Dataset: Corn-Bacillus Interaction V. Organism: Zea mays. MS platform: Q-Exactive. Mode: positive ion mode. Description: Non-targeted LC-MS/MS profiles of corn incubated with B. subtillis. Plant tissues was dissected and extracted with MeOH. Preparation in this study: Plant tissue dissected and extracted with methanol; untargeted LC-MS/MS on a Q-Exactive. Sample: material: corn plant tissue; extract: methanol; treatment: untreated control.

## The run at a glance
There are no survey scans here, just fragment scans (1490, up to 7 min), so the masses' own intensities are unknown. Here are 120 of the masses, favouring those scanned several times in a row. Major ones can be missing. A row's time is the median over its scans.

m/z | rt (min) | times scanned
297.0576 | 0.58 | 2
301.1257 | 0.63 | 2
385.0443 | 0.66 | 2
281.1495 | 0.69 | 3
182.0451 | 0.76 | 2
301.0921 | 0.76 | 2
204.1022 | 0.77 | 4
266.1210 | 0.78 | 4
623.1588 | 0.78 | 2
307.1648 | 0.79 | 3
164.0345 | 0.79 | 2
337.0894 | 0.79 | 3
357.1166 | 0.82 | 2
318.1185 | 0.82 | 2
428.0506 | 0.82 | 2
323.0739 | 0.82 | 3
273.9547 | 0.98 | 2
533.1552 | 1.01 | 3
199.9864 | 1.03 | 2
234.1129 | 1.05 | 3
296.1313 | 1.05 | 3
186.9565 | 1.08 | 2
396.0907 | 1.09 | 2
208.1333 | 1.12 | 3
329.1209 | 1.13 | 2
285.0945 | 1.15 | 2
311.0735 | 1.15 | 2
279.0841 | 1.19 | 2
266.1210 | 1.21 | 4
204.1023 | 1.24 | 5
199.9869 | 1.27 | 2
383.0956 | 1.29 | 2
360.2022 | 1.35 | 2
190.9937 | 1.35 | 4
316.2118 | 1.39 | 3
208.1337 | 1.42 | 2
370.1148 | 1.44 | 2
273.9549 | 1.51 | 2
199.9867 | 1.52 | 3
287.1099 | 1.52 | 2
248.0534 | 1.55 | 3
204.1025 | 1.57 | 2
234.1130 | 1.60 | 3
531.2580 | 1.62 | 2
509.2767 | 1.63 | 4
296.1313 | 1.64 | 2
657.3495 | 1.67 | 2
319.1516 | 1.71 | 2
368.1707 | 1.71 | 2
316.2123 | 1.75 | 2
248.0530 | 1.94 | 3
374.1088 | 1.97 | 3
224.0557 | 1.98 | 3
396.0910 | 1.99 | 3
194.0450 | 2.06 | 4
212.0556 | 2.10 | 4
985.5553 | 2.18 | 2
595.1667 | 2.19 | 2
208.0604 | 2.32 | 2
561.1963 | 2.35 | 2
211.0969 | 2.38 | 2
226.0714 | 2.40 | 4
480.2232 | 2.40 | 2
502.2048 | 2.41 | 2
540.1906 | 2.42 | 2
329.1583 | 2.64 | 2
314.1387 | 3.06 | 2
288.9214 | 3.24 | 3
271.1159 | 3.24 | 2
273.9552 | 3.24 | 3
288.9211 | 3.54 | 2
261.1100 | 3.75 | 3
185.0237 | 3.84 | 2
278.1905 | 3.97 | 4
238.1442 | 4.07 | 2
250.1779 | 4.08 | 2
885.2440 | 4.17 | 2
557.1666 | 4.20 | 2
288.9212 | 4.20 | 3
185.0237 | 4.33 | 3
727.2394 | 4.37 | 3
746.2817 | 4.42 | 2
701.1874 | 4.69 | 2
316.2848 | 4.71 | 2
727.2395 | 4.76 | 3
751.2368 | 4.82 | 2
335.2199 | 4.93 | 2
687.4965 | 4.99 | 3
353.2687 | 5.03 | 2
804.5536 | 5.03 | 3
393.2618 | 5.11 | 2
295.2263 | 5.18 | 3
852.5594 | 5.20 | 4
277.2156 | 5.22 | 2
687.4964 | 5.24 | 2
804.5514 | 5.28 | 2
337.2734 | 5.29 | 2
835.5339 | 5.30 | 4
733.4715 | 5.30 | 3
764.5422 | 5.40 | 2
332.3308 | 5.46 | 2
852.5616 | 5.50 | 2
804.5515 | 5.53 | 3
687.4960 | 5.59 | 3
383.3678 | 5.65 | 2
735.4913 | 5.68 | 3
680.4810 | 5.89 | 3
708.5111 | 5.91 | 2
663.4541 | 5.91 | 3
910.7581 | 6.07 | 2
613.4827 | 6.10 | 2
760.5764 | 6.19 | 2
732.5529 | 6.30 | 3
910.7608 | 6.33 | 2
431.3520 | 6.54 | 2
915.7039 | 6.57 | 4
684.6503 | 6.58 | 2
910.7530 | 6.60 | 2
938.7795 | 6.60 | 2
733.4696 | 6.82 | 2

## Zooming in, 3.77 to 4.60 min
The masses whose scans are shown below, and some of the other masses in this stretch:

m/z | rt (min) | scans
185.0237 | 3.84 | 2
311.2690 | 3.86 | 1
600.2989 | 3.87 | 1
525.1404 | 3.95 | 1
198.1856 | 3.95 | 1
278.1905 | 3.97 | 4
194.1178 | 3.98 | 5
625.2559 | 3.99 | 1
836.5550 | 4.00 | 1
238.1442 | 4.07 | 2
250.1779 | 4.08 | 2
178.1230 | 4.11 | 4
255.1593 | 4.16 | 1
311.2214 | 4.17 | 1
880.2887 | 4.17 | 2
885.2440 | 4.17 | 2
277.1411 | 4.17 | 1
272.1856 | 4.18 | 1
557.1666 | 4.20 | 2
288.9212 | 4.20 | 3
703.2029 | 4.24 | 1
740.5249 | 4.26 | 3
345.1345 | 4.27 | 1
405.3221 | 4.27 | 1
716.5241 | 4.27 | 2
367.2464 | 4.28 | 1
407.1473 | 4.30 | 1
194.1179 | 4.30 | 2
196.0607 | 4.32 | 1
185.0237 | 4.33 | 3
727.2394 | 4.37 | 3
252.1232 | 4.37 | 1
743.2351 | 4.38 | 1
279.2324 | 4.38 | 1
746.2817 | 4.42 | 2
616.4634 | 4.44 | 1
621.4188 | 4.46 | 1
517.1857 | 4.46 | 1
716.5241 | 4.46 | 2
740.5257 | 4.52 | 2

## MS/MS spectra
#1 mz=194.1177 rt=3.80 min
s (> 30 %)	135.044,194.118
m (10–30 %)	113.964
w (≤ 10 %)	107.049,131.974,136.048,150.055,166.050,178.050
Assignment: Likely formula C11H15NO2 ([M+H]+, ion C11H16NO2+). (p = 0.74).
Annotated peaks:
194.118 = precursor
150.055 = C8H8NO2+ (loss of C3H8)
135.044 = C8H7O2+ (loss of C3H9N)
107.049 = C7H7O+ (loss of C4H9NO)

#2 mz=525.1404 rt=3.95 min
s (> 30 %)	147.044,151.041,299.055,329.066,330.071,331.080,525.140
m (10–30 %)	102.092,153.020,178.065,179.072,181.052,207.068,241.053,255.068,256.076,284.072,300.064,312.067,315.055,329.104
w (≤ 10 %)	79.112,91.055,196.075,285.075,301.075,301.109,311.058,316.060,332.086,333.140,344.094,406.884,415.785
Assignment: Likely formula C27H24O11 ([M+H]+, ion C27H25O11+). Another ion of the same compound would help confirm this. (p = 0.90).
Annotated peaks:
525.140 = precursor
331.080 = C17H15O7+
329.066 = C17H13O7+
300.064 = C16H12O6+•
299.055 = C16H11O6+
147.044 = C9H7O2+
91.055 = C7H7+

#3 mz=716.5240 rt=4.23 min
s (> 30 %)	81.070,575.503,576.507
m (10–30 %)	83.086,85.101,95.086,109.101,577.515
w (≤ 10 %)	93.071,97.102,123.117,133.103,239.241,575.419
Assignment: Level 3: PE 34:2 | C39H74NO8P | [M+H]+. Sum composition; the individual chains are not resolved.
Annotated peaks:
575.503 = C37H67O4+
123.117 = C9H15+
109.101 = C8H13+
97.102 = C7H13+
95.086 = C7H11+
93.071 = C7H9+
85.101 = C6H13+
83.086 = C6H11+
81.070 = C6H9+

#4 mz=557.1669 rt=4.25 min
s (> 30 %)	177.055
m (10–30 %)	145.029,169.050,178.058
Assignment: The ion is C28H29O12+. (p = 0.91).
Annotated peaks:
177.055 = C10H9O3+
169.050 = C8H9O4+
145.029 = C9H5O2+

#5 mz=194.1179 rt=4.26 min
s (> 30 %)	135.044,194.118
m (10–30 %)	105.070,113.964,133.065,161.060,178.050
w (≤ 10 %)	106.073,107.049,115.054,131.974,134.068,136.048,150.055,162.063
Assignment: The ion is C11H16NO2+. (p = 0.99).
Annotated peaks:
194.118 = precursor
150.055 = C8H8NO2+ (loss of C3H8)
135.044 = C8H7O2+ (loss of C3H9N)
133.065 = C9H9O+ (loss of C2H7NO)
115.054 = C9H7+
107.049 = C7H7O+ (loss of C4H9NO)
105.070 = C8H9+ (loss of C3H7NO2)
Ranked candidates for C11H15NO2 [M+H]+:
3,4-Methylenedioxy-N-methylamphetamine (MDMA), CNC(C)Cc1ccc2c(c1)OCO2: 0.26
1,3-Benzodioxolylbutanamine, CCC(N)Cc1ccc2c(c1)OCO2: 0.05
CNC(C)Cc1cccc(C(=O)O)c1 (in silico): 0.03
not listed: 0.66

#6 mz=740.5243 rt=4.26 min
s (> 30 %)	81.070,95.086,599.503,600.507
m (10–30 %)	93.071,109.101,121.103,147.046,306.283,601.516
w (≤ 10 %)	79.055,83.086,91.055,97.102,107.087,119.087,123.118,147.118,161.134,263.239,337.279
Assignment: Level 3: PE 36:4 | C41H74NO8P | [M+H]+.
Annotated peaks:
601.516 = C39H69O4+
599.503 = C39H67O4+
123.118 = C9H15+
109.101 = C8H13+
97.102 = C7H13+
95.086 = C7H11+
93.071 = C7H9+
91.055 = C7H7+
83.086 = C6H11+
81.070 = C6H9+
79.055 = C6H7+

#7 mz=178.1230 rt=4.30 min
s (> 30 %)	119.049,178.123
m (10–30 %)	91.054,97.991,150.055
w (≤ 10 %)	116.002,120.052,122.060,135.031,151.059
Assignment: The ion is C11H16NO+. (p = 0.96).
Annotated peaks:
178.123 = precursor
122.060 = C7H8NO+ (loss of C4H8)
119.049 = C8H7O+ (loss of C3H9N)
91.054 = C7H7+ (loss of C4H9NO)

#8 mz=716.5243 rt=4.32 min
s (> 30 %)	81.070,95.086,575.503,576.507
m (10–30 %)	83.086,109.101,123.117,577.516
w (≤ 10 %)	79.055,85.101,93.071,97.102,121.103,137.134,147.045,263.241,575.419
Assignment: Level 3: PE 34:2 | C39H74NO8P | [M+H]+. Sum composition; the individual chains are not resolved.
Annotated peaks:
577.516 = C37H69O4+
575.503 = C37H67O4+
123.117 = C9H15+
109.101 = C8H13+
95.086 = C7H11+
93.071 = C7H9+
85.101 = C6H13+
83.086 = C6H11+
81.070 = C6H9+
79.055 = C6H7+

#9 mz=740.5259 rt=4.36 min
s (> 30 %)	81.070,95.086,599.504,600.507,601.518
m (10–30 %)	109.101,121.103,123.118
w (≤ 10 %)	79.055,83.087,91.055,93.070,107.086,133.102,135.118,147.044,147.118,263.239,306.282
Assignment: phosphatidylethanolamine; PE 36:4; C41H74NO8P; [M+H]+. Only the total of carbons and double bonds is known.
Annotated peaks:
601.518 = C39H69O4+
599.504 = C39H67O4+
147.044 = C9H7O2+
133.102 = C10H13+
109.101 = C8H13+
107.086 = C8H11+
95.086 = C7H11+
93.070 = C7H9+
91.055 = C7H7+
83.087 = C6H11+
81.070 = C6H9+
79.055 = C6H7+

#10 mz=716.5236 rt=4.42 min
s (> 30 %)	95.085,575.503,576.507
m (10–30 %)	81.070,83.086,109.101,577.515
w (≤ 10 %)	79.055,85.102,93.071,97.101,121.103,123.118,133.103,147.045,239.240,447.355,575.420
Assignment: Level 3: PE 34:2 | C39H74NO8P | [M+H]+. Only the total of carbons and double bonds is known.
Annotated peaks:
575.503 = C37H67O4+
109.101 = C8H13+
97.101 = C7H13+
95.085 = C7H11+
93.071 = C7H9+
85.102 = C6H13+
83.086 = C6H11+
81.070 = C6H9+
79.055 = C6H7+

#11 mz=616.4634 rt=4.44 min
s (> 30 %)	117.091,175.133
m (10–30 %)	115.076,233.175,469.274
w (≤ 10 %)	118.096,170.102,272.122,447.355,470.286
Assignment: Likely PPG (10), CC(O)COC(C)COC(C)COC(C)COC(C)COC(C)COC(C)COC(C)COC(C)COC(C)CO (C30H62O11, [M+NH4]+). (p = 0.75).
Annotated peaks:
233.175 = C12H25O4+
175.133 = C9H19O3+
117.091 = C6H13O2+
115.076 = C6H11O2+
Ranked candidates for C30H62O11 [M+NH4]+:
PPG (10), CC(O)COC(C)COC(C)COC(C)COC(C)COC(C)COC(C)COC(C)COC(C)COC(C)CO: 0.75
not listed: 0.25

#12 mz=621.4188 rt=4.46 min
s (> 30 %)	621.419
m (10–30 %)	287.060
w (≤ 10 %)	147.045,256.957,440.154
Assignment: Appears at about the same time as scan 11, and the two masses fit one molecule, C30H62O11, as [M+NH4]+ there and [M+Na]+ here. So this ion is probably C30H62NaO11+.

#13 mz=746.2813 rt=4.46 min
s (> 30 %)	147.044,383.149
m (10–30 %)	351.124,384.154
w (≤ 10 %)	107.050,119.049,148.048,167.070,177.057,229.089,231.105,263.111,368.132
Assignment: Likely formula C40H40O13 ([M+NH4]+, ion C40H44NO13+). (p = 0.98).
Annotated peaks:
383.149 = C22H23O6+
368.132 = C17H22NO8+
351.124 = C21H19O5+
263.111 = C11H19O7+
167.070 = C9H11O3+
147.044 = C9H7O2+
119.049 = C8H7O+

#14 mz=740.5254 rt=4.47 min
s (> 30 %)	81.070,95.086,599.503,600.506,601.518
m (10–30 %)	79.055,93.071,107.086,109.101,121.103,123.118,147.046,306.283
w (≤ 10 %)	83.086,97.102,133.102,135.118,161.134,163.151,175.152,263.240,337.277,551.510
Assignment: Fragments are those of a phosphatidylethanolamine. Mass fits PE 36:4, C41H74NO8P, as [M+H]+.
Annotated peaks:
601.518 = C39H69O4+
599.503 = C39H67O4+
135.118 = C10H15+
109.101 = C8H13+
107.086 = C8H11+
97.102 = C7H13+
95.086 = C7H11+
93.071 = C7H9+
83.086 = C6H11+
81.070 = C6H9+
79.055 = C6H7+

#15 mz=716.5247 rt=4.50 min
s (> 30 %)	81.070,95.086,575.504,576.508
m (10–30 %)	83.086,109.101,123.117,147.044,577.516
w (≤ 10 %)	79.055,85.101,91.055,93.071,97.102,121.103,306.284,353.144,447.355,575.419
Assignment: PE 34:2, C39H74NO8P, [M+H]+; phosphatidylethanolamine by its class-specific fragments. Sum composition; the individual chains are not resolved.
Annotated peaks:
577.516 = C37H69O4+
575.504 = C37H67O4+
147.044 = C9H7O2+
123.117 = C9H15+
109.101 = C8H13+
95.086 = C7H11+
93.071 = C7H9+
91.055 = C7H7+
85.101 = C6H13+
83.086 = C6H11+
81.070 = C6H9+
79.055 = C6H7+

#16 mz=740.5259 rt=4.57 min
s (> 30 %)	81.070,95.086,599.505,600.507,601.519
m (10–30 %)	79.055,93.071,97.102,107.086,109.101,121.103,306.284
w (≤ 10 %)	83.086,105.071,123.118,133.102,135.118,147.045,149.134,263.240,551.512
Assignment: Fragments are those of a phosphatidylethanolamine. Mass fits PE 36:4, C41H74NO8P, as [M+H]+. Sum composition; the individual chains are not resolved.
Annotated peaks:
601.519 = C39H69O4+
599.505 = C39H67O4+
123.118 = C9H15+
109.101 = C8H13+
107.086 = C8H11+
105.071 = C8H9+
97.102 = C7H13+
95.086 = C7H11+
93.071 = C7H9+
83.086 = C6H11+
81.070 = C6H9+
79.055 = C6H7+

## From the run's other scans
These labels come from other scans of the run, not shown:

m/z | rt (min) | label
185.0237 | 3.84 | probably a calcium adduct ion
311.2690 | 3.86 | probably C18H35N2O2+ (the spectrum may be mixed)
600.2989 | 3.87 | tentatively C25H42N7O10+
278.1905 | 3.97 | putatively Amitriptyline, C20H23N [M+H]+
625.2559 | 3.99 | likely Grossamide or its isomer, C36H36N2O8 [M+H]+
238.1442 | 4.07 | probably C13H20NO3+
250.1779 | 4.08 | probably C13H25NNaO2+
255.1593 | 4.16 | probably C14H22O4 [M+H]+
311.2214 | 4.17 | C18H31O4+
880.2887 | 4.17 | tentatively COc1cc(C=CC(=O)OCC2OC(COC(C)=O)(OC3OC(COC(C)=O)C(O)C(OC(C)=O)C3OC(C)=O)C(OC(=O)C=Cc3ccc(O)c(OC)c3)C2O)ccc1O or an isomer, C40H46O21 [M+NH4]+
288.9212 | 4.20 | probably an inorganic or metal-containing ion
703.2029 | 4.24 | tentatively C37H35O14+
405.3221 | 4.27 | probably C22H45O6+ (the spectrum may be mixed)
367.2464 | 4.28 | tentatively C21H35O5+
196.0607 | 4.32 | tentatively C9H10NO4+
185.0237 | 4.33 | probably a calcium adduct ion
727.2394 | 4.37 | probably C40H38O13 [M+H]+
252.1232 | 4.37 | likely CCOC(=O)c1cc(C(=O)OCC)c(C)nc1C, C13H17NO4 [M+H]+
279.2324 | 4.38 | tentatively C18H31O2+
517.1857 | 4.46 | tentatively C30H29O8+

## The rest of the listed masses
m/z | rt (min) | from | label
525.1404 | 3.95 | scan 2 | probably C27H24O11 [M+H]+
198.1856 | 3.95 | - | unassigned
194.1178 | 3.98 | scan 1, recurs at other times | probably C11H15NO2 [M+H]+ (perhaps background, or a peak's tail)
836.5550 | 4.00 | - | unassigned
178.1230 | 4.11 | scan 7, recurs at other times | C11H16NO+ (perhaps background, or a peak's tail)
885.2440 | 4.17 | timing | probably [M+Na]+ of the molecule that gives 880.2887 (C40H46O21)
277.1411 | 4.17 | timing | probably [M+Na]+ of the molecule that gives 255.1593 (C14H22O4)
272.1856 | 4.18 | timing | probably [M+NH4]+ of the molecule that gives 255.1593 (C14H22O4)
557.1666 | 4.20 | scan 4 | C28H29O12+
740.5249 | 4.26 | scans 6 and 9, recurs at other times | PE 36:4, C41H74NO8P [M+H]+ (perhaps background, or a peak's tail)
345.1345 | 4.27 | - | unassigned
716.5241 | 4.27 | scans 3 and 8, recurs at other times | PE 34:2, C39H74NO8P [M+H]+ (perhaps background, or a peak's tail)
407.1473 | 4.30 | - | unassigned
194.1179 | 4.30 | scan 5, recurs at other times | C11H16NO2+ (perhaps background, or a peak's tail)
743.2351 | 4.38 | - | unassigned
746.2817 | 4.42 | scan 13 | probably C40H40O13 [M+NH4]+
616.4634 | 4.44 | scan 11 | likely PPG (10), C30H62O11 [M+NH4]+, usually a lab contaminant
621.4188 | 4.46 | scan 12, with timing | probably [M+Na]+ of the molecule that gives 616.4634 (likely PPG (10)), usually a lab contaminant
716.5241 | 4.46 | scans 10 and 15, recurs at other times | PE 34:2, C39H74NO8P [M+H]+ (perhaps background, or a peak's tail)
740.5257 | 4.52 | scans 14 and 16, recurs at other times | PE 36:4, C41H74NO8P [M+H]+ (perhaps background, or a peak's tail)

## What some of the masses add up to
- At 4.16 min, 3 masses probably come from one molecule, C14H22O4: 255.1593 [M+H]+, 277.1411 [M+Na]+ and 272.1856 [M+NH4]+.
- At 4.17 min, 2 masses probably come from one molecule, tentatively COc1cc(C=CC(=O)OCC2OC(COC(C)=O)(OC3OC(COC(C)=O)C(O)C(OC(C)=O)C3OC(C)=O)C(OC(=O)C=Cc3ccc(O)c(OC)c3)C2O)ccc1O or an isomer (C40H46O21): 880.2887 [M+NH4]+ and 885.2440 [M+Na]+.
- At 4.44 min, 2 masses probably come from one molecule, likely PPG (10) (C30H62O11), usually a lab contaminant: 616.4634 [M+NH4]+ and 621.4188 [M+Na]+.